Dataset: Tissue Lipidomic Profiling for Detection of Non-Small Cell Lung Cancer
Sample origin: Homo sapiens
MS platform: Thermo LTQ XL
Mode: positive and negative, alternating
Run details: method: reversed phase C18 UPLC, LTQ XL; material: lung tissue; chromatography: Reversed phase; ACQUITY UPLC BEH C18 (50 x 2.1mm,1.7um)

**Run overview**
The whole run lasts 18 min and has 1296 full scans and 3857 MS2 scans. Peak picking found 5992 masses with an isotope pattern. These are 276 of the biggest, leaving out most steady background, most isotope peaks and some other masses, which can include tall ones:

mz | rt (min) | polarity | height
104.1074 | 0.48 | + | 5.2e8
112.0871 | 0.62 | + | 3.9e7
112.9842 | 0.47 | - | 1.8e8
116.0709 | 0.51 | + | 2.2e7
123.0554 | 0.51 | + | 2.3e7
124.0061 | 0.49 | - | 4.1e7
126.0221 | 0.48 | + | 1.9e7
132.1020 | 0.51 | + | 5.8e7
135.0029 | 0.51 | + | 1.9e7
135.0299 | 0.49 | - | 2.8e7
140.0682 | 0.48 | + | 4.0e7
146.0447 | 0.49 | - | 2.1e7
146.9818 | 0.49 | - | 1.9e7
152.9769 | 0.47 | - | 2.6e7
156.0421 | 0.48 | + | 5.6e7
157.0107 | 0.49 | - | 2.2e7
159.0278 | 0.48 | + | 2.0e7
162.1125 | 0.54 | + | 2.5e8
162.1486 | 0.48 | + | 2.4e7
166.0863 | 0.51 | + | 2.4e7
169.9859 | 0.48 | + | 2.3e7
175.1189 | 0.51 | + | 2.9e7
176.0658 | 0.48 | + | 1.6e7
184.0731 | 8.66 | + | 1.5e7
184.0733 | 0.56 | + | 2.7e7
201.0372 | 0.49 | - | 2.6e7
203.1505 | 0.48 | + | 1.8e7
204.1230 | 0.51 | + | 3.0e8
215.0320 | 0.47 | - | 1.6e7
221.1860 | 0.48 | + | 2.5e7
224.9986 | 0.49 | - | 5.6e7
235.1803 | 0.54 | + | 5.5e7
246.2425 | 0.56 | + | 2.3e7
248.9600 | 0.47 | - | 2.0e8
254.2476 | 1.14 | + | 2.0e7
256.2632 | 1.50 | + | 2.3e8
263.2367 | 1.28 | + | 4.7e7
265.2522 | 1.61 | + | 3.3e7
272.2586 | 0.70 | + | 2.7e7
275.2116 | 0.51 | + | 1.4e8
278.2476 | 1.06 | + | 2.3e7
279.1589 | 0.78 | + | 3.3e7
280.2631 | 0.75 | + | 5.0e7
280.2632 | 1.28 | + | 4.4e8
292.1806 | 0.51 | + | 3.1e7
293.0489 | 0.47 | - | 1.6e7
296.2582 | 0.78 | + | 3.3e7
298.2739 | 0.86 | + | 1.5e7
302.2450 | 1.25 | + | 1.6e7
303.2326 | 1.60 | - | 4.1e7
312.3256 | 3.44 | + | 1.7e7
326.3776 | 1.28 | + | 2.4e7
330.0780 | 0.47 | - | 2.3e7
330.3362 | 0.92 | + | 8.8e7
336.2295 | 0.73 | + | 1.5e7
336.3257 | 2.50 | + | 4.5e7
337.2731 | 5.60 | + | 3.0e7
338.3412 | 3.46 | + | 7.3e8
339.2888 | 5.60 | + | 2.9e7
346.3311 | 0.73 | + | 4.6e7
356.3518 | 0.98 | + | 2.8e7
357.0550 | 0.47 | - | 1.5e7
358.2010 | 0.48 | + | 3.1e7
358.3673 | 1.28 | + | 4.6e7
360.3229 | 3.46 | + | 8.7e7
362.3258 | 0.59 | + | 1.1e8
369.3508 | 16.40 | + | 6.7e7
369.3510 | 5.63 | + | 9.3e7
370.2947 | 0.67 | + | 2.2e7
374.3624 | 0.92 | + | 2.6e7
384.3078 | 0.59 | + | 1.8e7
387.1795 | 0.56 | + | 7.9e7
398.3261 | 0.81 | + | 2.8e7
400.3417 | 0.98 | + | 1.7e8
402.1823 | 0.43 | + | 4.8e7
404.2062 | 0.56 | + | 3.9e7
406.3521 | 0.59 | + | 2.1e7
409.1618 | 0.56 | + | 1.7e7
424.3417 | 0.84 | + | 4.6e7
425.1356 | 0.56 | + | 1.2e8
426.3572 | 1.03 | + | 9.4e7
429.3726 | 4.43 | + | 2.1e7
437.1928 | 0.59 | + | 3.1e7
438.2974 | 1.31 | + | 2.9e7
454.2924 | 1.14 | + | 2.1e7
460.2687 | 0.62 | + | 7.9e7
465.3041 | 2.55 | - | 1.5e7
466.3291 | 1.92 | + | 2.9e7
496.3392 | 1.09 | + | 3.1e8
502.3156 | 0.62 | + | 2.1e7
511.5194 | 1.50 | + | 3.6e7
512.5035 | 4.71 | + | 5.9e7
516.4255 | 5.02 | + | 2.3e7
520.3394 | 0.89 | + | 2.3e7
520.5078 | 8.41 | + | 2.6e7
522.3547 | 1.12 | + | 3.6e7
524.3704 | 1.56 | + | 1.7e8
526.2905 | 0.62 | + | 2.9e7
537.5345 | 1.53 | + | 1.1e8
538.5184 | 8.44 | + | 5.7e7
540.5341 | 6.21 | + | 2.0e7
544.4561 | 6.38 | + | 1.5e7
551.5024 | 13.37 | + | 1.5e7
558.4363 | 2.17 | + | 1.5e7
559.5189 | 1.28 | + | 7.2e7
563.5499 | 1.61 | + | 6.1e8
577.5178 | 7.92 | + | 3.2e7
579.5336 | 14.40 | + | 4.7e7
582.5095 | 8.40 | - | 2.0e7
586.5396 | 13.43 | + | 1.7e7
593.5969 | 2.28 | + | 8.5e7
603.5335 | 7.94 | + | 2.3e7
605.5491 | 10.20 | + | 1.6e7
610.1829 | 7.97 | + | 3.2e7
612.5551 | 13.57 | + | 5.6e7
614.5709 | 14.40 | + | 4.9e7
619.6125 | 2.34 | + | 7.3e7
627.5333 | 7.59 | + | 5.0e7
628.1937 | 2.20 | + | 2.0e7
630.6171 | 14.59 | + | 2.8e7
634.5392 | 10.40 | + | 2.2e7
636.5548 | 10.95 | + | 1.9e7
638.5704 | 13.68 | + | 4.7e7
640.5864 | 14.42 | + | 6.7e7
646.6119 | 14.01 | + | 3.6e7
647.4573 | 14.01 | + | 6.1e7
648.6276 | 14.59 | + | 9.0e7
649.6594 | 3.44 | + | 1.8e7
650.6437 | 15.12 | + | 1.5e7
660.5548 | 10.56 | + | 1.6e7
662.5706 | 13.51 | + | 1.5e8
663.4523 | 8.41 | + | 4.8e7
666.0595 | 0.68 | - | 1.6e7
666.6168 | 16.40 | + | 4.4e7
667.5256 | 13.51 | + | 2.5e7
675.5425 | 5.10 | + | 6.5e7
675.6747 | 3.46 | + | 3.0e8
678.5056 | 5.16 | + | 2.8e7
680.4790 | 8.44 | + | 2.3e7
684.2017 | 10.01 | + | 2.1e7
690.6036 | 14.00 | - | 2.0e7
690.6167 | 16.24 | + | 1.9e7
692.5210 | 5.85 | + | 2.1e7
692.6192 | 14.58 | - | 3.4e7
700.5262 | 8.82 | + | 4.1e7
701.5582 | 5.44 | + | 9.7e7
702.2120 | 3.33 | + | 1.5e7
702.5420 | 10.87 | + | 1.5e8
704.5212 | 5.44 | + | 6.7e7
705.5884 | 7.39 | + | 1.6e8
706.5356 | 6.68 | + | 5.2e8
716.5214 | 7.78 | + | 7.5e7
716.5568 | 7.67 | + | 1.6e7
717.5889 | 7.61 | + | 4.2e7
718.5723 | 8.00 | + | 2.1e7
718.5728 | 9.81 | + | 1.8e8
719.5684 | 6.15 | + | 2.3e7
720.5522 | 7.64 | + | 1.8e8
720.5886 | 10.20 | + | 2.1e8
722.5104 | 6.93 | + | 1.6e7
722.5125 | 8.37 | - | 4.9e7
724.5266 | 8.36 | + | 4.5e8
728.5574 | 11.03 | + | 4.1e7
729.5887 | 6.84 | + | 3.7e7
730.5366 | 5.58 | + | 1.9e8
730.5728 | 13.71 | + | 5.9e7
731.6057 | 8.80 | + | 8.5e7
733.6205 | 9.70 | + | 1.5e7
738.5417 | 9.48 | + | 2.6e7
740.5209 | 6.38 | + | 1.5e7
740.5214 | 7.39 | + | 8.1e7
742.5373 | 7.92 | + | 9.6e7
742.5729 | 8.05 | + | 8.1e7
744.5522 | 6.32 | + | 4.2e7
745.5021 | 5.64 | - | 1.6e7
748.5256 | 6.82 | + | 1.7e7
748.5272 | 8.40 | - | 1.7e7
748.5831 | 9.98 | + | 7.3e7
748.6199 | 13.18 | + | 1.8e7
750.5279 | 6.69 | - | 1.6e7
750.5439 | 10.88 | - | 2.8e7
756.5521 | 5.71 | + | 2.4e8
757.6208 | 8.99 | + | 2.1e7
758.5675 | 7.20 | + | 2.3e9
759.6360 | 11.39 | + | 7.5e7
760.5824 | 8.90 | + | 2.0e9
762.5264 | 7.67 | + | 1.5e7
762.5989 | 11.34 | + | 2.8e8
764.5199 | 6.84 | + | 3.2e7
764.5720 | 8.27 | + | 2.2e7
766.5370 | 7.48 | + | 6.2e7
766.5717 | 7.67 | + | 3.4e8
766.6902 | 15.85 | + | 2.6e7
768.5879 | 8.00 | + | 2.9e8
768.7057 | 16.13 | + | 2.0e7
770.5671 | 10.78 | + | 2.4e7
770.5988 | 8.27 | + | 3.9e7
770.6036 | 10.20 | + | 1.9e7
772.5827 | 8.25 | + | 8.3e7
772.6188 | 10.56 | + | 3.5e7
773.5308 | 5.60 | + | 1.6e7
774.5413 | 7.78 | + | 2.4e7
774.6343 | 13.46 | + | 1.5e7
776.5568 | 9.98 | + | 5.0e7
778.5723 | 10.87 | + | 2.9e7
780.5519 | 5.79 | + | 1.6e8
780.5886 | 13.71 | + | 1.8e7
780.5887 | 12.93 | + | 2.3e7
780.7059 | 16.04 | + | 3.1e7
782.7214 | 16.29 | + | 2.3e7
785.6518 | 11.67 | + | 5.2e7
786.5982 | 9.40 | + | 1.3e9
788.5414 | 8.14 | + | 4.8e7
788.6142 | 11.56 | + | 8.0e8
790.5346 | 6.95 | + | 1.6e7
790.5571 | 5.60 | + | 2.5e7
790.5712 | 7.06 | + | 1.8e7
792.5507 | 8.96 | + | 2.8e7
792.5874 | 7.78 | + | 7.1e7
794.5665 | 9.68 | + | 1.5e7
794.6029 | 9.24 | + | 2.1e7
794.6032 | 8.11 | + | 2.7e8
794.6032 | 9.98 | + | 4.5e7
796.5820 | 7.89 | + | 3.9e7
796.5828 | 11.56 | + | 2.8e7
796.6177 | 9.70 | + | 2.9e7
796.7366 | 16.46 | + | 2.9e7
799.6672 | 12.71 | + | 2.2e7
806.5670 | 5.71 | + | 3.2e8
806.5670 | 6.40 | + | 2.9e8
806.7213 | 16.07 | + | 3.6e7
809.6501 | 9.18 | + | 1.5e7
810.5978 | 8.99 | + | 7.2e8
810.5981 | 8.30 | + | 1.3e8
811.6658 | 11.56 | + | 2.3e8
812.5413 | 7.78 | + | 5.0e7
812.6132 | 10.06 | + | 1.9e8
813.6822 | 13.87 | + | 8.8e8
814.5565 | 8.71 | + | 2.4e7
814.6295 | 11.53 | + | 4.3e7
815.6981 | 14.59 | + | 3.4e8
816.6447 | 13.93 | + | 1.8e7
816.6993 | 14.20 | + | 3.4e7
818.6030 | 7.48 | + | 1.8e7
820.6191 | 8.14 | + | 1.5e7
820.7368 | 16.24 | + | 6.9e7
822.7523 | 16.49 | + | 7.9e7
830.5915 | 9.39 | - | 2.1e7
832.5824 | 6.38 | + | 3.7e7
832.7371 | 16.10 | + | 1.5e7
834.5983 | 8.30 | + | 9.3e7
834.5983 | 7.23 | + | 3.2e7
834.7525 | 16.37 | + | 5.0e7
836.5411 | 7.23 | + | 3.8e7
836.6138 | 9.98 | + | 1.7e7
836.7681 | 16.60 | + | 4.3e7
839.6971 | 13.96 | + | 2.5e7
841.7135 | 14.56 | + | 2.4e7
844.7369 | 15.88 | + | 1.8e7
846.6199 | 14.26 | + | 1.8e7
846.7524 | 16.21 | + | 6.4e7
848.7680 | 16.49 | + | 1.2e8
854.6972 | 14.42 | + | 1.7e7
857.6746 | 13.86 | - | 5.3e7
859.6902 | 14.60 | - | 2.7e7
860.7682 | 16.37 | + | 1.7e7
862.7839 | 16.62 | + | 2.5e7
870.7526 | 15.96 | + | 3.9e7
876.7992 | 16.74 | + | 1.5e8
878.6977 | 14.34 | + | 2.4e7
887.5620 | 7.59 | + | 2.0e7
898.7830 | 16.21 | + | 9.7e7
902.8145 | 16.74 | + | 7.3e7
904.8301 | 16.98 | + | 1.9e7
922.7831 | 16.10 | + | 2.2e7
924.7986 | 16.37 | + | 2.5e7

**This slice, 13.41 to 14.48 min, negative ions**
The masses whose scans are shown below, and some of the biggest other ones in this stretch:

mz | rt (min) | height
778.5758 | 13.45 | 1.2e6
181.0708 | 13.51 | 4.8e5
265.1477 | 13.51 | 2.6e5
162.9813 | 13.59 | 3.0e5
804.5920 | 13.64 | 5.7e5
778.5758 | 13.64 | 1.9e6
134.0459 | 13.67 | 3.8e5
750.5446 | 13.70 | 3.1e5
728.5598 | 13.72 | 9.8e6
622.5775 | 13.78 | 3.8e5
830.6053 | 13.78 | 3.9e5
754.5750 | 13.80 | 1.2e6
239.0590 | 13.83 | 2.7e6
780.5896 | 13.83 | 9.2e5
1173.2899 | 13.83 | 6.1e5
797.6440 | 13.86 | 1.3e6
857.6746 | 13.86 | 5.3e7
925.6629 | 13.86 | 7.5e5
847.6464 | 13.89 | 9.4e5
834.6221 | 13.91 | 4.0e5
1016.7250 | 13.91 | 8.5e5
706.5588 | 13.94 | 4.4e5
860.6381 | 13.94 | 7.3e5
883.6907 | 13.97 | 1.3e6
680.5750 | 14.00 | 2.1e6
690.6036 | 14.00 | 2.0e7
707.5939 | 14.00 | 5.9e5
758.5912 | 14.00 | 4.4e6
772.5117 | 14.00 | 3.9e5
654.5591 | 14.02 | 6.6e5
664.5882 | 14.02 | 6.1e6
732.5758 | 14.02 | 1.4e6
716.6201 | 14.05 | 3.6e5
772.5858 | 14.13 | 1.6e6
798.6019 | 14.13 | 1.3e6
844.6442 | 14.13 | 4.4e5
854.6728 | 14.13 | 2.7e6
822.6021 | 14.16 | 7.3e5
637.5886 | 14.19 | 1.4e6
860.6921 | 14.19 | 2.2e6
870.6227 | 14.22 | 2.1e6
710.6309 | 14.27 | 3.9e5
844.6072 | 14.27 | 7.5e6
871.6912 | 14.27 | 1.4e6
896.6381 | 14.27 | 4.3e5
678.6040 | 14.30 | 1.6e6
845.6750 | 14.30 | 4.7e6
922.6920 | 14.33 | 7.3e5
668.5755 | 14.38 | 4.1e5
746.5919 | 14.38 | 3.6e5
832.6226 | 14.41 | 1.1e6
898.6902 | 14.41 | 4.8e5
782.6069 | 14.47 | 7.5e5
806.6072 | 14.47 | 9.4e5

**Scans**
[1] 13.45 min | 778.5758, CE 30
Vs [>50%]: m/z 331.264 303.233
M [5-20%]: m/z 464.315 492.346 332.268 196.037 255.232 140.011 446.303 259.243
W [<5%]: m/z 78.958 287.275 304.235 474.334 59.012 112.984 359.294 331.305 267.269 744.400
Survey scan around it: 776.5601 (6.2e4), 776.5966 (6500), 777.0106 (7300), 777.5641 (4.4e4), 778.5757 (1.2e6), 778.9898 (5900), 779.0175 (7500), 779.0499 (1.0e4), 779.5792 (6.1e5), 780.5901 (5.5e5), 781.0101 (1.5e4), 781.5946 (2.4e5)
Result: Probably PE O-40:5, C45H82NO7P, as [M-H]-. Estimated probability 0.89.
Annotated peaks: m/z 492.346 C25H51NO6P-; m/z 464.315 C23H47NO6P-; m/z 446.303 C23H45NO5P-; m/z 331.264 C22H35O2-; m/z 303.233 C20H31O2-; m/z 259.243 C19H31-; m/z 255.232 C16H31O2-; m/z 196.037 C5H11NO5P-

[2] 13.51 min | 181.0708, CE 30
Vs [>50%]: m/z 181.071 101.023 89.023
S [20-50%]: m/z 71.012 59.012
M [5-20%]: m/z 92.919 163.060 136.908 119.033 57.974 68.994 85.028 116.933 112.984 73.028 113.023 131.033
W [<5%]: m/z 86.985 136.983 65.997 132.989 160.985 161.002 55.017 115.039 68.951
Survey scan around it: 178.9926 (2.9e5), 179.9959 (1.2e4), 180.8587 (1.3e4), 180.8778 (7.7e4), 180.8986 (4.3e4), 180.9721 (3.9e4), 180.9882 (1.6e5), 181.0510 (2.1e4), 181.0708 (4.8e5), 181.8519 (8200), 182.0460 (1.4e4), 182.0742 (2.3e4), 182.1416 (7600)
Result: Tentative composition C6H13O6-. The call may need more than this one scan.

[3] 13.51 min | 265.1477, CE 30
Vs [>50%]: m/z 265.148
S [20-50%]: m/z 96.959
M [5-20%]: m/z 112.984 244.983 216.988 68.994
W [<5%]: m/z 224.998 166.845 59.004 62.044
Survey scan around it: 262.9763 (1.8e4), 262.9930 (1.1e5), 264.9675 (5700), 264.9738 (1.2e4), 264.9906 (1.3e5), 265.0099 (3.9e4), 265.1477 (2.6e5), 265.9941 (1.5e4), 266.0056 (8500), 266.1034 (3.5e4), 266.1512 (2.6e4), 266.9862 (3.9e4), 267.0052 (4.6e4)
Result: Composition C12H25O4S-; not identified further.

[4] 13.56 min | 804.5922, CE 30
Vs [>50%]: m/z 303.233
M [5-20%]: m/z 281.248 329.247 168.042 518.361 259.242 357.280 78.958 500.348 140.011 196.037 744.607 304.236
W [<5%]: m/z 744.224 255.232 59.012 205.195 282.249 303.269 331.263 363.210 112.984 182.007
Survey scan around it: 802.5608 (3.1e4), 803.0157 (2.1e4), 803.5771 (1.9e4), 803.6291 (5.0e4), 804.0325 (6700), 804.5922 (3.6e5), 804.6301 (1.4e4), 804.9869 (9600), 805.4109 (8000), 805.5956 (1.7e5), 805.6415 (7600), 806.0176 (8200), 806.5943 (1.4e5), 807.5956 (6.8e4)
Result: C47H83NO7P-; most likely C47H84NO7P as [M-H]-. No structure assigned. Estimated probability 0.94. Class: Glycerophospholipids.
Annotated peaks: m/z 518.361 C27H53NO6P-; m/z 357.280 C24H37O2-; m/z 329.247 C22H33O2-; m/z 303.233 C20H31O2-; m/z 281.248 C18H33O2-; m/z 259.242 C19H31-; m/z 255.232 C16H31O2-; m/z 196.037 C5H11NO5P-; m/z 168.042 C4H11NO4P-; m/z 140.011 C2H7NO4P-

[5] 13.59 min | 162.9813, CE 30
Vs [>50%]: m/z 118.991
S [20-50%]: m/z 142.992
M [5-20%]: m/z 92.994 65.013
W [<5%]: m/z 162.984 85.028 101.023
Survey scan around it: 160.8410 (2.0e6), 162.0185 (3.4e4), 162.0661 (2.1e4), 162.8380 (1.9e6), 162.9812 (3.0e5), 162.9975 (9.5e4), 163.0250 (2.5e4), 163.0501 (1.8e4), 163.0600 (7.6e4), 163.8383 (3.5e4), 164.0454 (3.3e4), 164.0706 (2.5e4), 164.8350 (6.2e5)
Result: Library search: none. Formula candidates: C3H3N2O4S- 0.29. Neutral losses: CO2 to 118.991. The spectrum may be mixed.

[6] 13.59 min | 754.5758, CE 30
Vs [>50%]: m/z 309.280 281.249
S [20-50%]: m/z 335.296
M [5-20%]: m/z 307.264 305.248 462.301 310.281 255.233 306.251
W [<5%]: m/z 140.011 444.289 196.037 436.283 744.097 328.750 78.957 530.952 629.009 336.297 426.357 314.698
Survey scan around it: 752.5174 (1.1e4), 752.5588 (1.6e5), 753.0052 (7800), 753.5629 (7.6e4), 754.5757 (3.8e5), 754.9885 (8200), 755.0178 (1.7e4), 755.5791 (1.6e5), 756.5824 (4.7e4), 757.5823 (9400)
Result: C43H81NO7P-; most likely C43H82NO7P as [M-H]-. No structure assigned. Estimated probability 0.98.
Annotated peaks: m/z 444.289 C23H43NO5P-; m/z 335.296 C22H39O2-; m/z 309.280 C20H37O2-; m/z 307.264 C20H35O2-; m/z 305.248 C20H33O2-; m/z 281.249 C18H33O2-; m/z 255.233 C16H31O2-; m/z 140.011 C2H7NO4P-

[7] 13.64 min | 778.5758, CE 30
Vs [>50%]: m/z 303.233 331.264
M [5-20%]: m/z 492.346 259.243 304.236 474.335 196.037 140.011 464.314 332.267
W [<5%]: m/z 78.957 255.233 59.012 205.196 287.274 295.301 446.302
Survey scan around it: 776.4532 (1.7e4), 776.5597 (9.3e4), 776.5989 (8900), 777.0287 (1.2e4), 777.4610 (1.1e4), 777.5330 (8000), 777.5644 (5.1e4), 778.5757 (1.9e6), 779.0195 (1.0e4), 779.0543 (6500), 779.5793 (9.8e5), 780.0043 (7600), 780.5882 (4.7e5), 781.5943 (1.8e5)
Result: C45H81NO7P-; most likely C45H82NO7P as [M-H]-. No structure assigned. Estimated probability 0.96.
Annotated peaks: m/z 492.346 C25H51NO6P-; m/z 474.335 C25H49NO5P-; m/z 464.314 C23H47NO6P-; m/z 331.264 C22H35O2-; m/z 303.233 C20H31O2-; m/z 259.243 C19H31-; m/z 255.233 C16H31O2-; m/z 196.037 C5H11NO5P-

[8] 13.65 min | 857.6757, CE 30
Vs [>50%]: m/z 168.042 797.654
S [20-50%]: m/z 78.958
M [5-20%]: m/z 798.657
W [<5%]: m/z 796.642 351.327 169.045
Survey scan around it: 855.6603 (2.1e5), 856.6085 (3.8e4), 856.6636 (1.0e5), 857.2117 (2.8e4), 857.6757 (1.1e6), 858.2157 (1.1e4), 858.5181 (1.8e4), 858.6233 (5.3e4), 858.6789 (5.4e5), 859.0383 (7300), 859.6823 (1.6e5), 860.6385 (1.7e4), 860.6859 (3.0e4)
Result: Fragments are those of a sphingomyelin. Mass fits SM 42:2;O2, C47H93N2O6P, as [M+HCOO]-.
Annotated peaks: m/z 797.654 C46H90N2O6P- (loss of C2H4O2); m/z 168.042 C4H11NO4P-

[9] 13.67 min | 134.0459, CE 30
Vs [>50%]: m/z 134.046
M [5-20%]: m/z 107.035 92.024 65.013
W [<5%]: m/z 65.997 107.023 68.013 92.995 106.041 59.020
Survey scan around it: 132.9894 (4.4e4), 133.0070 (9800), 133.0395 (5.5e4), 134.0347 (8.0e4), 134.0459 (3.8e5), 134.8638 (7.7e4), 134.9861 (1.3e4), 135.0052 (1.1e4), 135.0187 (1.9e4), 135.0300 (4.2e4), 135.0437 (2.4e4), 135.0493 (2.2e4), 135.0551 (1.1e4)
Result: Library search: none. Formula: undetermined. Neutral losses: HCN to 107.035. Low-mass fragments fit 107.035 C3H7O4-, 106.041 C5H4N3-.

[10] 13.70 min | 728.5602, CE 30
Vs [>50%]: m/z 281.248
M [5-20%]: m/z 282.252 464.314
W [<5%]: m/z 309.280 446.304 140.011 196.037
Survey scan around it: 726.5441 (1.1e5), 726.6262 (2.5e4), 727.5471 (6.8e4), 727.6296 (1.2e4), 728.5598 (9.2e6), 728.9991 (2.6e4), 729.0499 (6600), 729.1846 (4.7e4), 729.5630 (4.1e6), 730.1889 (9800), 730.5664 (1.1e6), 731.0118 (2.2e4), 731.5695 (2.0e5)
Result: C41H79NO7P-; most likely C41H80NO7P as [M-H]-. No structure assigned. Estimated probability 0.99.
Annotated peaks: m/z 464.314 C23H47NO6P-; m/z 309.280 C20H37O2-; m/z 281.248 C18H33O2-

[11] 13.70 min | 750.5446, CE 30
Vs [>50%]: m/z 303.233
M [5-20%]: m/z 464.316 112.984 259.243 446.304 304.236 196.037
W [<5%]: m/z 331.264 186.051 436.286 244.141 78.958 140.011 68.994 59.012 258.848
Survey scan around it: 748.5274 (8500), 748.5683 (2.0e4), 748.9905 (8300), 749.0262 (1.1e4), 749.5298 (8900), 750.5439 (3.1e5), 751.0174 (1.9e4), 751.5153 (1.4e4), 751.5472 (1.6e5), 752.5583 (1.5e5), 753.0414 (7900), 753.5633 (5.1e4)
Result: C43H77NO7P-; most likely C43H78NO7P as [M-H]-. No structure assigned. Estimated probability 0.97.
Annotated peaks: m/z 464.316 C23H47NO6P-; m/z 446.304 C23H45NO5P-; m/z 331.264 C22H35O2-; m/z 303.233 C20H31O2-; m/z 259.243 C19H31-; m/z 196.037 C5H11NO5P-

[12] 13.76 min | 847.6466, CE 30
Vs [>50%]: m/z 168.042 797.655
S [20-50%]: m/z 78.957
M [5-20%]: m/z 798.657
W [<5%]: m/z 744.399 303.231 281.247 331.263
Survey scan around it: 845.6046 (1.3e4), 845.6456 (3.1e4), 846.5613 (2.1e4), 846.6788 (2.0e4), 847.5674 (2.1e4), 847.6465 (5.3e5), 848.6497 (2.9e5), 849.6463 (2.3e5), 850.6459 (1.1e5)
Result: Appears at about the same time as scan 8, and the two masses fit one molecule, C47H93N2O6P, as [M+HCOO]- there and [M+Cl]- here. A weak lead: SM 42:2;O2, C47H93N2O6P, [M+Cl]-.

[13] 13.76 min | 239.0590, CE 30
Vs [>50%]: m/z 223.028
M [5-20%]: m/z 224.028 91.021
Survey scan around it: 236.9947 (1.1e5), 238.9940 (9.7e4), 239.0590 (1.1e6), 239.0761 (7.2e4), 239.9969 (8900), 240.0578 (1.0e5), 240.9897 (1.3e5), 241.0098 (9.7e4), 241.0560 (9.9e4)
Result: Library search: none. Formula candidates: C11H12ClN2O2- 0.27; C8H15O6S- 0.11.

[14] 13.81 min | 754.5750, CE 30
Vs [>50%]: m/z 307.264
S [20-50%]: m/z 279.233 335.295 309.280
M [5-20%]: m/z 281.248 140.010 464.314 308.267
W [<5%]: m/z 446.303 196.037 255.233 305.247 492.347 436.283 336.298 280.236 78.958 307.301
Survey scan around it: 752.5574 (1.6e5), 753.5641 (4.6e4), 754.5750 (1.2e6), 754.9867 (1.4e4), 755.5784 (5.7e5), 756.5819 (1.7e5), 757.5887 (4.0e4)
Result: C43H81NO7P-; most likely C43H82NO7P as [M-H]-. No structure assigned. Estimated probability 0.95. Class: Glycerophospholipids.
Annotated peaks: m/z 464.314 C23H47NO6P-; m/z 446.303 C23H45NO5P-; m/z 335.295 C22H39O2-; m/z 309.280 C20H37O2-; m/z 307.264 C20H35O2-; m/z 281.248 C18H33O2-; m/z 279.233 C18H31O2-; m/z 196.037 C5H11NO5P-

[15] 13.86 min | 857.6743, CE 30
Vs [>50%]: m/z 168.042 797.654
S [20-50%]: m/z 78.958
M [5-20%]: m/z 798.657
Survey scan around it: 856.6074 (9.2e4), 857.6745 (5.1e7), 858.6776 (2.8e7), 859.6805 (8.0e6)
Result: Level 3: SM 42:2;O2 | C47H93N2O6P | [M+HCOO]-.
Annotated peaks: m/z 797.654 C46H90N2O6P- (loss of C2H4O2); m/z 168.042 C4H11NO4P-

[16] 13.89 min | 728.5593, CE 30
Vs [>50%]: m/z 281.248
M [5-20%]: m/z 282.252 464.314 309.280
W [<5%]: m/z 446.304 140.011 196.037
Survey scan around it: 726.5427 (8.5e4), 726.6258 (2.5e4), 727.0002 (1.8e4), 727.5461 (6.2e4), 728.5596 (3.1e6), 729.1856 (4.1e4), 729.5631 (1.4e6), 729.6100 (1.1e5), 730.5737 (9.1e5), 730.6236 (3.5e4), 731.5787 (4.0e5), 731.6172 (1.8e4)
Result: C41H79NO7P-; most likely C41H80NO7P as [M-H]-. No structure assigned. Estimated probability 0.99.
Annotated peaks: m/z 464.314 C23H47NO6P-; m/z 309.280 C20H37O2-; m/z 281.248 C18H33O2-

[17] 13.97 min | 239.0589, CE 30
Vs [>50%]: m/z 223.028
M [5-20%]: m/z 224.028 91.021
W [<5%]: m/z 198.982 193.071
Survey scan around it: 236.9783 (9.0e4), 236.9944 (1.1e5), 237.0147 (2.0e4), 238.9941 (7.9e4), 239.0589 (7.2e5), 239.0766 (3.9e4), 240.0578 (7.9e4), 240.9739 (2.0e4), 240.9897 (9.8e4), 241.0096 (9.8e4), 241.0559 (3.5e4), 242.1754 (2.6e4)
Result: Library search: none. Formula candidates: C8H15O6S- 0.10.

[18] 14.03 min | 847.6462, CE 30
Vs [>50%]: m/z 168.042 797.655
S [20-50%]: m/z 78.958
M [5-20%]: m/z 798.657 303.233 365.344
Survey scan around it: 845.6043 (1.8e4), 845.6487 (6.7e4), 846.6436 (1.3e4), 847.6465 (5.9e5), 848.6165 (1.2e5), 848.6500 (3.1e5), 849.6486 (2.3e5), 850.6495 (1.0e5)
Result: This mass peaks at the same time as that of scan 8, and the two masses fit one molecule, C47H93N2O6P, as [M+HCOO]- there and [M+Cl]- here. A weak lead: SM 42:2;O2, C47H93N2O6P, [M+Cl]-.

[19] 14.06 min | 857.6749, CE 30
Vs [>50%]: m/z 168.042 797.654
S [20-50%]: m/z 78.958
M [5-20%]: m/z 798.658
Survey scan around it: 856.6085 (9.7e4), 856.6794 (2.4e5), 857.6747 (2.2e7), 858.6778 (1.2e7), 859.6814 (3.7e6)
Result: SM 42:2;O2, C47H93N2O6P, [M+HCOO]-; sphingomyelin by its class-specific fragments.
Annotated peaks: m/z 797.654 C46H90N2O6P- (loss of C2H4O2); m/z 168.042 C4H11NO4P-

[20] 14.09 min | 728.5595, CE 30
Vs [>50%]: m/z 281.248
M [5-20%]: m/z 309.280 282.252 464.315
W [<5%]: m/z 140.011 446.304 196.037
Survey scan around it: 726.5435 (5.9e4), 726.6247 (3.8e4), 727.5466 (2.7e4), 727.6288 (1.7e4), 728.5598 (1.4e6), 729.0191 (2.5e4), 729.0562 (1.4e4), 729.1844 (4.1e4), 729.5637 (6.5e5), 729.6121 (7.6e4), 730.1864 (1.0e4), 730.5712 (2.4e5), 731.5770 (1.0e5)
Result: C41H79NO7P-; most likely C41H80NO7P as [M-H]-. No structure assigned. Estimated probability 0.99.
Annotated peaks: m/z 464.315 C23H47NO6P-; m/z 309.280 C20H37O2-; m/z 281.248 C18H33O2-

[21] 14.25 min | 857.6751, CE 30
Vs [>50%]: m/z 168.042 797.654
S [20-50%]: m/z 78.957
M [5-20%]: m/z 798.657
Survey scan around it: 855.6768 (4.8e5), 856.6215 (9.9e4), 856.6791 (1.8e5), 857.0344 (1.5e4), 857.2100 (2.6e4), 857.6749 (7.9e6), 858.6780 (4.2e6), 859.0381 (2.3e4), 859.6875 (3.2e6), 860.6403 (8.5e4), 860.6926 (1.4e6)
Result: Fragments are those of a sphingomyelin. Mass fits SM 42:2;O2, C47H93N2O6P, as [M+HCOO]-.
Annotated peaks: m/z 797.654 C46H90N2O6P- (loss of C2H4O2); m/z 168.042 C4H11NO4P-

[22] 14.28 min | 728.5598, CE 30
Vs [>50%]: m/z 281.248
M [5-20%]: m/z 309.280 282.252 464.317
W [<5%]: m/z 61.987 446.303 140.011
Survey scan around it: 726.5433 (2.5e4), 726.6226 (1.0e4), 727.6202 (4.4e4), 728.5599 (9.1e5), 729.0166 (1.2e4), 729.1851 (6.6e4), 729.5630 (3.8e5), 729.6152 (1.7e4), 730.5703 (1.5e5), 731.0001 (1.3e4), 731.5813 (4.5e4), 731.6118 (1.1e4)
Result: C41H79NO7P-; most likely C41H80NO7P as [M-H]-. No structure assigned. Estimated probability 0.99.
Annotated peaks: m/z 309.280 C20H37O2-; m/z 281.248 C18H33O2-

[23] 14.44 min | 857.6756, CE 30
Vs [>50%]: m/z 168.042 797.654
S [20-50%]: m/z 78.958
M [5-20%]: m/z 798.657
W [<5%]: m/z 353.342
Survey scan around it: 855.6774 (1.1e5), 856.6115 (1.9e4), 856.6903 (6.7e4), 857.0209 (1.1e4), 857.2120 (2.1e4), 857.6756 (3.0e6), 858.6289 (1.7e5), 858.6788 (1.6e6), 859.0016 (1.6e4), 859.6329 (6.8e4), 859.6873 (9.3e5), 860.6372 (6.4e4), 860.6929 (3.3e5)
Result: sphingomyelin; SM 42:2;O2; C47H93N2O6P; [M+HCOO]-. Sum composition; the individual chains are not resolved.
Annotated peaks: m/z 797.654 C46H90N2O6P- (loss of C2H4O2); m/z 168.042 C4H11NO4P-

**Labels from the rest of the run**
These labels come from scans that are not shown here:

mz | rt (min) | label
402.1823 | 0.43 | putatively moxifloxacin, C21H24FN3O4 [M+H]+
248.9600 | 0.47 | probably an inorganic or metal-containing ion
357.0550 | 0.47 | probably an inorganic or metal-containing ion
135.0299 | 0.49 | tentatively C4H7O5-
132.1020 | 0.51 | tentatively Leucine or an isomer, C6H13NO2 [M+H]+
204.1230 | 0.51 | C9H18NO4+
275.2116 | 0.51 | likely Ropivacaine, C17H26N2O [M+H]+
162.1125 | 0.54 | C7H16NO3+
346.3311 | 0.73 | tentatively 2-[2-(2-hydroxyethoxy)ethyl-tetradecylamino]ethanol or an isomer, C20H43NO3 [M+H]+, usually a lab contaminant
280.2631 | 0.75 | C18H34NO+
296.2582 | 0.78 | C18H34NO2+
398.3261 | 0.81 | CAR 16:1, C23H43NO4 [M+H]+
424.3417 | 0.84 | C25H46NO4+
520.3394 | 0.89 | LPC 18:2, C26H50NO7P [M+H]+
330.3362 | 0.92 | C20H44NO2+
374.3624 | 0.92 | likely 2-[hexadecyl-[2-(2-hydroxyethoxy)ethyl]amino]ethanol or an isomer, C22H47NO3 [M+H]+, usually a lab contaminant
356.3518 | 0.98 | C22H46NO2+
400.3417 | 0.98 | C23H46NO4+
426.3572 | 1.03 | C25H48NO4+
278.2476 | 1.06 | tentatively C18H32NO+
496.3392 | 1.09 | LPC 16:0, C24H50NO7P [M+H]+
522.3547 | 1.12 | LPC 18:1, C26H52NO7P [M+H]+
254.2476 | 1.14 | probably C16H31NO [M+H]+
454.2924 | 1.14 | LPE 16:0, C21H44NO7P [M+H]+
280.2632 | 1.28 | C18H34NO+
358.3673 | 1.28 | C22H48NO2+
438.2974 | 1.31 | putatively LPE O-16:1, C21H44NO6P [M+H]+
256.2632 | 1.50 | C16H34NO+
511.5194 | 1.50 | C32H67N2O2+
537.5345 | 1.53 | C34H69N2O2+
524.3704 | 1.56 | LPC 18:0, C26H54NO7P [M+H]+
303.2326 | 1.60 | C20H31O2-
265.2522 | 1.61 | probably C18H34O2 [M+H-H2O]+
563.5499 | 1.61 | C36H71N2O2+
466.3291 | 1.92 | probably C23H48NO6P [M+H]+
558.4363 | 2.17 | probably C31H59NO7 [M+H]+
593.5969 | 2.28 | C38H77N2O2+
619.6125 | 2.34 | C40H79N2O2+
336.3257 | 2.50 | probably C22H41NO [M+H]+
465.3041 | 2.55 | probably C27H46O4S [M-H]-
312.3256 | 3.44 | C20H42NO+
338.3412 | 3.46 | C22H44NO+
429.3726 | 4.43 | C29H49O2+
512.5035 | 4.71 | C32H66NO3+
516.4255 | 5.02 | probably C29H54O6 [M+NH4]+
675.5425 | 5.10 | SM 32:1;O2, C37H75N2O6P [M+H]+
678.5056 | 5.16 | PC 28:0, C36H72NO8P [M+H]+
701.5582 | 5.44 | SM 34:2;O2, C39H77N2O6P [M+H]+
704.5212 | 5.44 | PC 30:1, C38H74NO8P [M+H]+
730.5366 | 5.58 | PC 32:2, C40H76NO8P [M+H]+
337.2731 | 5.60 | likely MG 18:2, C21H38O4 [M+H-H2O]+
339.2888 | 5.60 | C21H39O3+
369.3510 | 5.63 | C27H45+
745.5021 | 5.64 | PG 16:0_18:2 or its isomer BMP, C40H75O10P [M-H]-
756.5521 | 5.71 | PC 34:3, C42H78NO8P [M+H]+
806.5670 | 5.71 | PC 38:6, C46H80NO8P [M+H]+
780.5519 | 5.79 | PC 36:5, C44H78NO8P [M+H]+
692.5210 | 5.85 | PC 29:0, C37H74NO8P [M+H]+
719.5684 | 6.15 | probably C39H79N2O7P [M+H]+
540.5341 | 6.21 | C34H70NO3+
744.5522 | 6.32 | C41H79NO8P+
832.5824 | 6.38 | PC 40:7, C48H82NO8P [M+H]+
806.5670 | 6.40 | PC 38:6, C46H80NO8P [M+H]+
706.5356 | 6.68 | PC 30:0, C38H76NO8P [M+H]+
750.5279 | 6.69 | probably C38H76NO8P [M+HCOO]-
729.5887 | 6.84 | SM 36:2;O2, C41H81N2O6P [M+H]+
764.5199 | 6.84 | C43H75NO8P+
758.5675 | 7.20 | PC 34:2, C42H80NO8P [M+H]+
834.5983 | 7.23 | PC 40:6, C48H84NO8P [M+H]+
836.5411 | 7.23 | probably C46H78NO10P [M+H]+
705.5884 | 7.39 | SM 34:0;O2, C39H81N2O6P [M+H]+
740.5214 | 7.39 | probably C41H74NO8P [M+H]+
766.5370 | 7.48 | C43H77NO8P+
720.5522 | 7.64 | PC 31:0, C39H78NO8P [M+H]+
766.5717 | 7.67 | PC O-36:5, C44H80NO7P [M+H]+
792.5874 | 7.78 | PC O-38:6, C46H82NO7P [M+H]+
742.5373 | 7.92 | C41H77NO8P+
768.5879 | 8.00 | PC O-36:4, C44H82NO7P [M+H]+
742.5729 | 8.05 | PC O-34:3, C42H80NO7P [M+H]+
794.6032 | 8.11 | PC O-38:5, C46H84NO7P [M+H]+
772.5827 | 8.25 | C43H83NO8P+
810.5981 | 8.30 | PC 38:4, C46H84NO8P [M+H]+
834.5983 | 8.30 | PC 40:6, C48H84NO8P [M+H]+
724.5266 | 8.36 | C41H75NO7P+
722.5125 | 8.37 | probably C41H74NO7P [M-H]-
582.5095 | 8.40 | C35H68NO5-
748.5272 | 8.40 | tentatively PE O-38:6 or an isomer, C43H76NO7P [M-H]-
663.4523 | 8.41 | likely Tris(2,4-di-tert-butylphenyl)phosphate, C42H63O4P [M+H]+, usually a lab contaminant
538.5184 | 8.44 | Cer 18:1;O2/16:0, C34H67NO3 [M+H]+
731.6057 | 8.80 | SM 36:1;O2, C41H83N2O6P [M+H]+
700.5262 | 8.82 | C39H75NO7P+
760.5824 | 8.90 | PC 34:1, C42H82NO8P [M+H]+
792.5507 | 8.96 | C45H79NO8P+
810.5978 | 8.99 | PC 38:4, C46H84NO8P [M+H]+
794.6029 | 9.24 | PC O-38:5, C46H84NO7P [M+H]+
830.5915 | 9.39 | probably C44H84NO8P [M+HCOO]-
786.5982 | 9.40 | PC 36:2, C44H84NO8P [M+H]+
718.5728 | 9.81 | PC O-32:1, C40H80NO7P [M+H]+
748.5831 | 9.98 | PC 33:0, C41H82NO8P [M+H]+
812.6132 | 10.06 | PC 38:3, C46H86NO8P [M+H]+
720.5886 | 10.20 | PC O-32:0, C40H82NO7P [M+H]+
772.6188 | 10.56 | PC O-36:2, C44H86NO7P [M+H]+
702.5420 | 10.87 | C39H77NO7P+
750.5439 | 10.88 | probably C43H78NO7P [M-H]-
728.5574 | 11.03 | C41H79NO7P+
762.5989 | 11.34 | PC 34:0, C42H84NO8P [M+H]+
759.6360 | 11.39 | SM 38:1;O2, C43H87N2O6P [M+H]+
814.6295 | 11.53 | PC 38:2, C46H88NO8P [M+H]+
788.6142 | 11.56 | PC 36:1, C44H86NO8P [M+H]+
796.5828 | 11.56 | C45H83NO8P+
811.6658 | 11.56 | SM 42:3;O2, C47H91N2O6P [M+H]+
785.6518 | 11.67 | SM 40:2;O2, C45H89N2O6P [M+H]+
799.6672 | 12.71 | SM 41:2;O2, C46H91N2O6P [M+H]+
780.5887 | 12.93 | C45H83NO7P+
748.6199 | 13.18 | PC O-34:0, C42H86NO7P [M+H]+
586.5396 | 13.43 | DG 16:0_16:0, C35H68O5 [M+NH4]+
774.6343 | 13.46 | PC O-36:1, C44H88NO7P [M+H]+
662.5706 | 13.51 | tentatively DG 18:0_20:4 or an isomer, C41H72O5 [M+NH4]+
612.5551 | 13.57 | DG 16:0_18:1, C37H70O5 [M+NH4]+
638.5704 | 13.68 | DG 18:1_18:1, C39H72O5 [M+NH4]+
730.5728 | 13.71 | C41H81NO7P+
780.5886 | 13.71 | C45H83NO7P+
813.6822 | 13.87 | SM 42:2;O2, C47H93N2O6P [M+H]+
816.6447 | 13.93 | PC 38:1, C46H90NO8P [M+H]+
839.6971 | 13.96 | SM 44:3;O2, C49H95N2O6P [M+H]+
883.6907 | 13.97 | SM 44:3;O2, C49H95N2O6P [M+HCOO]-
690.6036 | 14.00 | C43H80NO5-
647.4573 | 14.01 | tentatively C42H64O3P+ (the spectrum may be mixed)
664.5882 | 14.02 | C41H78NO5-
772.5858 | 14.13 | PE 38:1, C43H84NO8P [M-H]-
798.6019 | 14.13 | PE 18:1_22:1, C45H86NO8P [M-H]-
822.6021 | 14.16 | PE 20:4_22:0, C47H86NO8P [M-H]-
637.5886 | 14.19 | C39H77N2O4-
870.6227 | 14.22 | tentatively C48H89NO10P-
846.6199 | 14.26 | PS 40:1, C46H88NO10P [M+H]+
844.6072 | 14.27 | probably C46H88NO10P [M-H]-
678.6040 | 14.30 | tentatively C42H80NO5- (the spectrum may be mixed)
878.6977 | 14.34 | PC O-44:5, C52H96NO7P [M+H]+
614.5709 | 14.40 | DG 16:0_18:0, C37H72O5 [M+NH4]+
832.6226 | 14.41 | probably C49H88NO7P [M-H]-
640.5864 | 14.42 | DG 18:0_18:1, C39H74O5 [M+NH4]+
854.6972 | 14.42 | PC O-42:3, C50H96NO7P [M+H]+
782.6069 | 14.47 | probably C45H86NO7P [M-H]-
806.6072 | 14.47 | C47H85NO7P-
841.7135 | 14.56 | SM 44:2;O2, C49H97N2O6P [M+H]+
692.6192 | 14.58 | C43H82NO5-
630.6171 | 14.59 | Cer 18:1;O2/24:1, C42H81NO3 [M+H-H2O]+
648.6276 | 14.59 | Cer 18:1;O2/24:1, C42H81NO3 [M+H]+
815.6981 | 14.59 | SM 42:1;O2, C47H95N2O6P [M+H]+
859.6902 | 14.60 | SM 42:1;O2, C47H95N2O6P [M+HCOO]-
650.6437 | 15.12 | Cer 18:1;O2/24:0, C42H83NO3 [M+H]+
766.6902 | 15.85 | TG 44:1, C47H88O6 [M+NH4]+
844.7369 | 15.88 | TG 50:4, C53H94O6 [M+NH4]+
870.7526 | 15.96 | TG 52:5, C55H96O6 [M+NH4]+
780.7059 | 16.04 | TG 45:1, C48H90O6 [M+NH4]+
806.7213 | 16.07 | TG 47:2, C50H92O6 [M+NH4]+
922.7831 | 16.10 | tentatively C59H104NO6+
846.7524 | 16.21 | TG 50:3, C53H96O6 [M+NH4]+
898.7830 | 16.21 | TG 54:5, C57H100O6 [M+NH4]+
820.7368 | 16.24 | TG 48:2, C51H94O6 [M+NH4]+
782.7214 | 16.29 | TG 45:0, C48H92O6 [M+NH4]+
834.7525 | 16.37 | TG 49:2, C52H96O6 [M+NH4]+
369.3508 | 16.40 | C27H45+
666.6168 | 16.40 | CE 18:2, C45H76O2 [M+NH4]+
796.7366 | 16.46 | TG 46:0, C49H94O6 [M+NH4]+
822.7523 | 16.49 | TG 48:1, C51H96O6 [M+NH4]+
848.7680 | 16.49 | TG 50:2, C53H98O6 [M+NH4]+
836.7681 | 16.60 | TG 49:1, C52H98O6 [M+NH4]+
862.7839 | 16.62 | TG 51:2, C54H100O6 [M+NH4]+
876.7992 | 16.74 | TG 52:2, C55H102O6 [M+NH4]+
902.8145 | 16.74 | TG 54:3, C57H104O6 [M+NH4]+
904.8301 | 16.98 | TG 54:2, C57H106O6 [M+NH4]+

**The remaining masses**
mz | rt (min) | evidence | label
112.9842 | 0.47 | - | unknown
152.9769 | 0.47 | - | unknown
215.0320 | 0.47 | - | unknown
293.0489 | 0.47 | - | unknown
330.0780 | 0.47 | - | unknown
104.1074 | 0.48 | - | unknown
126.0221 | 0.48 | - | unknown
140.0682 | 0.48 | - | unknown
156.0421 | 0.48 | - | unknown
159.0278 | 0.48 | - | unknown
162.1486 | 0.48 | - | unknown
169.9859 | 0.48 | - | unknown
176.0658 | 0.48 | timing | probably [M+2Na-H]+ of the molecule that gives 132.1020 (tentatively Leucine or an isomer)
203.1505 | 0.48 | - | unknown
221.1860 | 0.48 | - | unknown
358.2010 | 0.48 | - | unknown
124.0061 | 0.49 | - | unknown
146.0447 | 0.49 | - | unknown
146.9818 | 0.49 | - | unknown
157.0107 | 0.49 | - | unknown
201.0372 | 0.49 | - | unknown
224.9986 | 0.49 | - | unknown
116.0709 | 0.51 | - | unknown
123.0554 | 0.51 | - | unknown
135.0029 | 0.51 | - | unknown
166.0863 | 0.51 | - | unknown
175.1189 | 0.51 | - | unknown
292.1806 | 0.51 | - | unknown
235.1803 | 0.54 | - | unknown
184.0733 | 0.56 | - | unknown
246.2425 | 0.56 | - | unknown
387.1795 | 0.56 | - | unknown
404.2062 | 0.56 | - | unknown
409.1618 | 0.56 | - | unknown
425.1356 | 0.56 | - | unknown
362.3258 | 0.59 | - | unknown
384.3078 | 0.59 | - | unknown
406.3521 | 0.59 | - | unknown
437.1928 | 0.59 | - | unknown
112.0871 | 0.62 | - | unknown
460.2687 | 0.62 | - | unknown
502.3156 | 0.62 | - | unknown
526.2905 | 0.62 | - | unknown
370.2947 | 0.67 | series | probably an ethoxylated polymer, one of a series 44.026 Da apart in neutral mass
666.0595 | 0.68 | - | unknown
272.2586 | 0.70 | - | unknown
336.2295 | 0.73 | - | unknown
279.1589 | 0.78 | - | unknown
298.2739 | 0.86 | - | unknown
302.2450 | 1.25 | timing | probably [M+Na]+ of the molecule that gives 280.2632 (C18H33NO)
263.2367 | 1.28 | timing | probably [M+H-NH3]+ of the molecule that gives 280.2632 (C18H33NO)
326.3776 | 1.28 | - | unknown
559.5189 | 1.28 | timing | probably [2M+H]+ of the molecule that gives 280.2632 (C18H33NO)
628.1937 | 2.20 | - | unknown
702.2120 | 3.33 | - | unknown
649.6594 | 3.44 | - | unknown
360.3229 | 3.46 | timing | probably [M+Na]+ of the molecule that gives 338.3412 (C22H43NO)
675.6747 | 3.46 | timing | probably [2M+H]+ of the molecule that gives 338.3412 (C22H43NO)
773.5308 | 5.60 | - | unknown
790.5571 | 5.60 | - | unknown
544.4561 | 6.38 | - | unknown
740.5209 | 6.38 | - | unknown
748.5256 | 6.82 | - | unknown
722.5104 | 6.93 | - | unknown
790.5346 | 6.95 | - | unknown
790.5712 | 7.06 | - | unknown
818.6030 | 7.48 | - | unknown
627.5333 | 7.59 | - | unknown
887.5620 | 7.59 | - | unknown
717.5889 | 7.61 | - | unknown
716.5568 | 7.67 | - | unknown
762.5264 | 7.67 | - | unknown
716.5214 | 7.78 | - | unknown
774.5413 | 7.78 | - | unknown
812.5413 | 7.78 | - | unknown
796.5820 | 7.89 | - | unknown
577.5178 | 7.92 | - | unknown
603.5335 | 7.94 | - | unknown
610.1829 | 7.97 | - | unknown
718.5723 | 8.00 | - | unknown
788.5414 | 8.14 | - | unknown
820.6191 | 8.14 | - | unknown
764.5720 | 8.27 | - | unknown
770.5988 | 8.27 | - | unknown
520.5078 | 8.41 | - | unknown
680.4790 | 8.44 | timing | probably [M+NH4]+ of the molecule that gives 663.4523 (likely Tris(2,4-di-tert-butylphenyl)phosphate), usually a lab contaminant
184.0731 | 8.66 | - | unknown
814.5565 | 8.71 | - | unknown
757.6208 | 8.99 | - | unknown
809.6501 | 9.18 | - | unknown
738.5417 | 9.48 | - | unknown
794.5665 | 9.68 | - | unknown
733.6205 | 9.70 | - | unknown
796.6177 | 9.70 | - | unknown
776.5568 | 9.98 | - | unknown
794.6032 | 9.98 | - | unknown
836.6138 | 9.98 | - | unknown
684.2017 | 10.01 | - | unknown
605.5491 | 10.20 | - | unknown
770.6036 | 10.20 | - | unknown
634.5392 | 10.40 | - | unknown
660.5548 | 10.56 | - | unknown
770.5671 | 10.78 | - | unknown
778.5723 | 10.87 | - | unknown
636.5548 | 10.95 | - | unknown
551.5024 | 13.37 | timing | probably [M+H-H2O]+ of the molecule that gives 586.5396 (DG 16:0_16:0)
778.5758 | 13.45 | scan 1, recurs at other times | likely PE O-40:5, C45H82NO7P [M-H]- (perhaps background, or a peak's tail)
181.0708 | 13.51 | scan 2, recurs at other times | tentatively C6H13O6- (perhaps background, or a peak's tail)
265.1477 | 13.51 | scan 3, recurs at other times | probably C12H25O4S- (perhaps background, or a peak's tail)
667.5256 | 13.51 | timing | probably [M+Na]+ of the molecule that gives 662.5706 (tentatively DG 18:0_20:4 or an isomer)
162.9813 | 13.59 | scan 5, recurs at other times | unknown (perhaps background, or a peak's tail)
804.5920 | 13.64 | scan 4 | probably C47H84NO7P [M-H]-
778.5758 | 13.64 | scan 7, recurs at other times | probably C45H82NO7P [M-H]- (perhaps background, or a peak's tail)
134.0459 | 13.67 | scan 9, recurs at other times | unknown (perhaps background, or a peak's tail)
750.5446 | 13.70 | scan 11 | probably C43H78NO7P [M-H]-
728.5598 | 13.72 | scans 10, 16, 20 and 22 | probably C41H80NO7P [M-H]-
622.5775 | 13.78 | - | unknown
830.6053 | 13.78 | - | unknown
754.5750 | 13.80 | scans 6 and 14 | probably C43H82NO7P [M-H]-
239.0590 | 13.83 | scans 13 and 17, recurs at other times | unknown (perhaps background, or a peak's tail)
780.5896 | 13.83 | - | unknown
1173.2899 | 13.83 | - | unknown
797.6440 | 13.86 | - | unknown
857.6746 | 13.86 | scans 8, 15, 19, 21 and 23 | SM 42:2;O2, C47H93N2O6P [M+HCOO]-
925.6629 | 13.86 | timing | probably [M+HCOO+HCOONa]- of the molecule that gives 857.6746 (SM 42:2;O2)
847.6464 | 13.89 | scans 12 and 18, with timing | probably [M+Cl]- of the molecule that gives 857.6746 (SM 42:2;O2)
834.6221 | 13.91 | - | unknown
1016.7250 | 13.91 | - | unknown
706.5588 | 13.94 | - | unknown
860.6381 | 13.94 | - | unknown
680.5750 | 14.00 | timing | probably [M+Cl]- of the molecule that gives 690.6036 (C42H79NO3)
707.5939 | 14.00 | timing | probably [M+NO3]- of the molecule that gives 690.6036 (C42H79NO3)
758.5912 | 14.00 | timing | probably [M+HCOO+HCOONa]- of the molecule that gives 690.6036 (C42H79NO3)
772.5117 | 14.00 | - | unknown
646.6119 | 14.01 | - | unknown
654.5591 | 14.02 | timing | probably [M+Cl]- of the molecule that gives 664.5882 (C40H77NO3)
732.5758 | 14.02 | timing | probably [M+HCOO+HCOONa]- of the molecule that gives 664.5882 (C40H77NO3)
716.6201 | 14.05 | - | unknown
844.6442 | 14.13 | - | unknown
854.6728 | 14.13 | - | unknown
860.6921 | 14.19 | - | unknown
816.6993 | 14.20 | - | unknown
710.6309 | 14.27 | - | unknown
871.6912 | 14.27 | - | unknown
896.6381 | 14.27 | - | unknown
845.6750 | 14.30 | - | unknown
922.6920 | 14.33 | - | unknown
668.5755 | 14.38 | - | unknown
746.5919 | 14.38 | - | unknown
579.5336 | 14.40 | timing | probably [M+H-H2O]+ of the molecule that gives 614.5709 (DG 16:0_18:0)
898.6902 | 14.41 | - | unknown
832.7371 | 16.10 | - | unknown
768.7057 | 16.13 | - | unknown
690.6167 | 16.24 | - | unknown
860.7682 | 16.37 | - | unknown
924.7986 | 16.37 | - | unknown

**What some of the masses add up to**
- At 0.51 min, 2 masses probably come from one molecule, tentatively Leucine or an isomer (C6H13NO2): 132.1020 [M+H]+ and 176.0658 [M+2Na-H]+.
- At 1.28 min, 4 masses probably come from one molecule, C18H33NO: 280.2632 [M+H]+, 302.2450 [M+Na]+, 559.5189 [2M+H]+ and 263.2367 [M+H-NH3]+.
- At 3.46 min, 3 masses probably come from one molecule, C22H43NO: 338.3412 [M+H]+, 360.3229 [M+Na]+ and 675.6747 [2M+H]+.
- At 8.41 min, 2 masses probably come from one molecule, likely Tris(2,4-di-tert-butylphenyl)phosphate (C42H63O4P), usually a lab contaminant: 663.4523 [M+H]+ and 680.4790 [M+NH4]+.
- At 13.43 min, 2 masses probably come from one molecule, DG 16:0_16:0 (C35H68O5): 586.5396 [M+NH4]+ and 551.5024 [M+H-H2O]+.
- At 13.51 min, 2 masses probably come from one molecule, tentatively DG 18:0_20:4 or an isomer (C41H72O5): 662.5706 [M+NH4]+ and 667.5256 [M+Na]+.
- At 13.86 min, 3 masses probably come from one molecule, SM 42:2;O2 (C47H93N2O6P): 857.6746 [M+HCOO]-, 847.6464 [M+Cl]- and 925.6629 [M+HCOO+HCOONa]-.
- At 14.00 min, 4 masses probably come from one molecule, C42H79NO3: 690.6036 [M+HCOO]-, 680.5750 [M+Cl]-, 707.5939 [M+NO3]- and 758.5912 [M+HCOO+HCOONa]-.
- At 14.02 min, 3 masses probably come from one molecule, C40H77NO3: 664.5882 [M+HCOO]-, 654.5591 [M+Cl]- and 732.5758 [M+HCOO+HCOONa]-.
- At 14.40 min, 2 masses probably come from one molecule, DG 16:0_18:0 (C37H72O5): 614.5709 [M+NH4]+ and 579.5336 [M+H-H2O]+.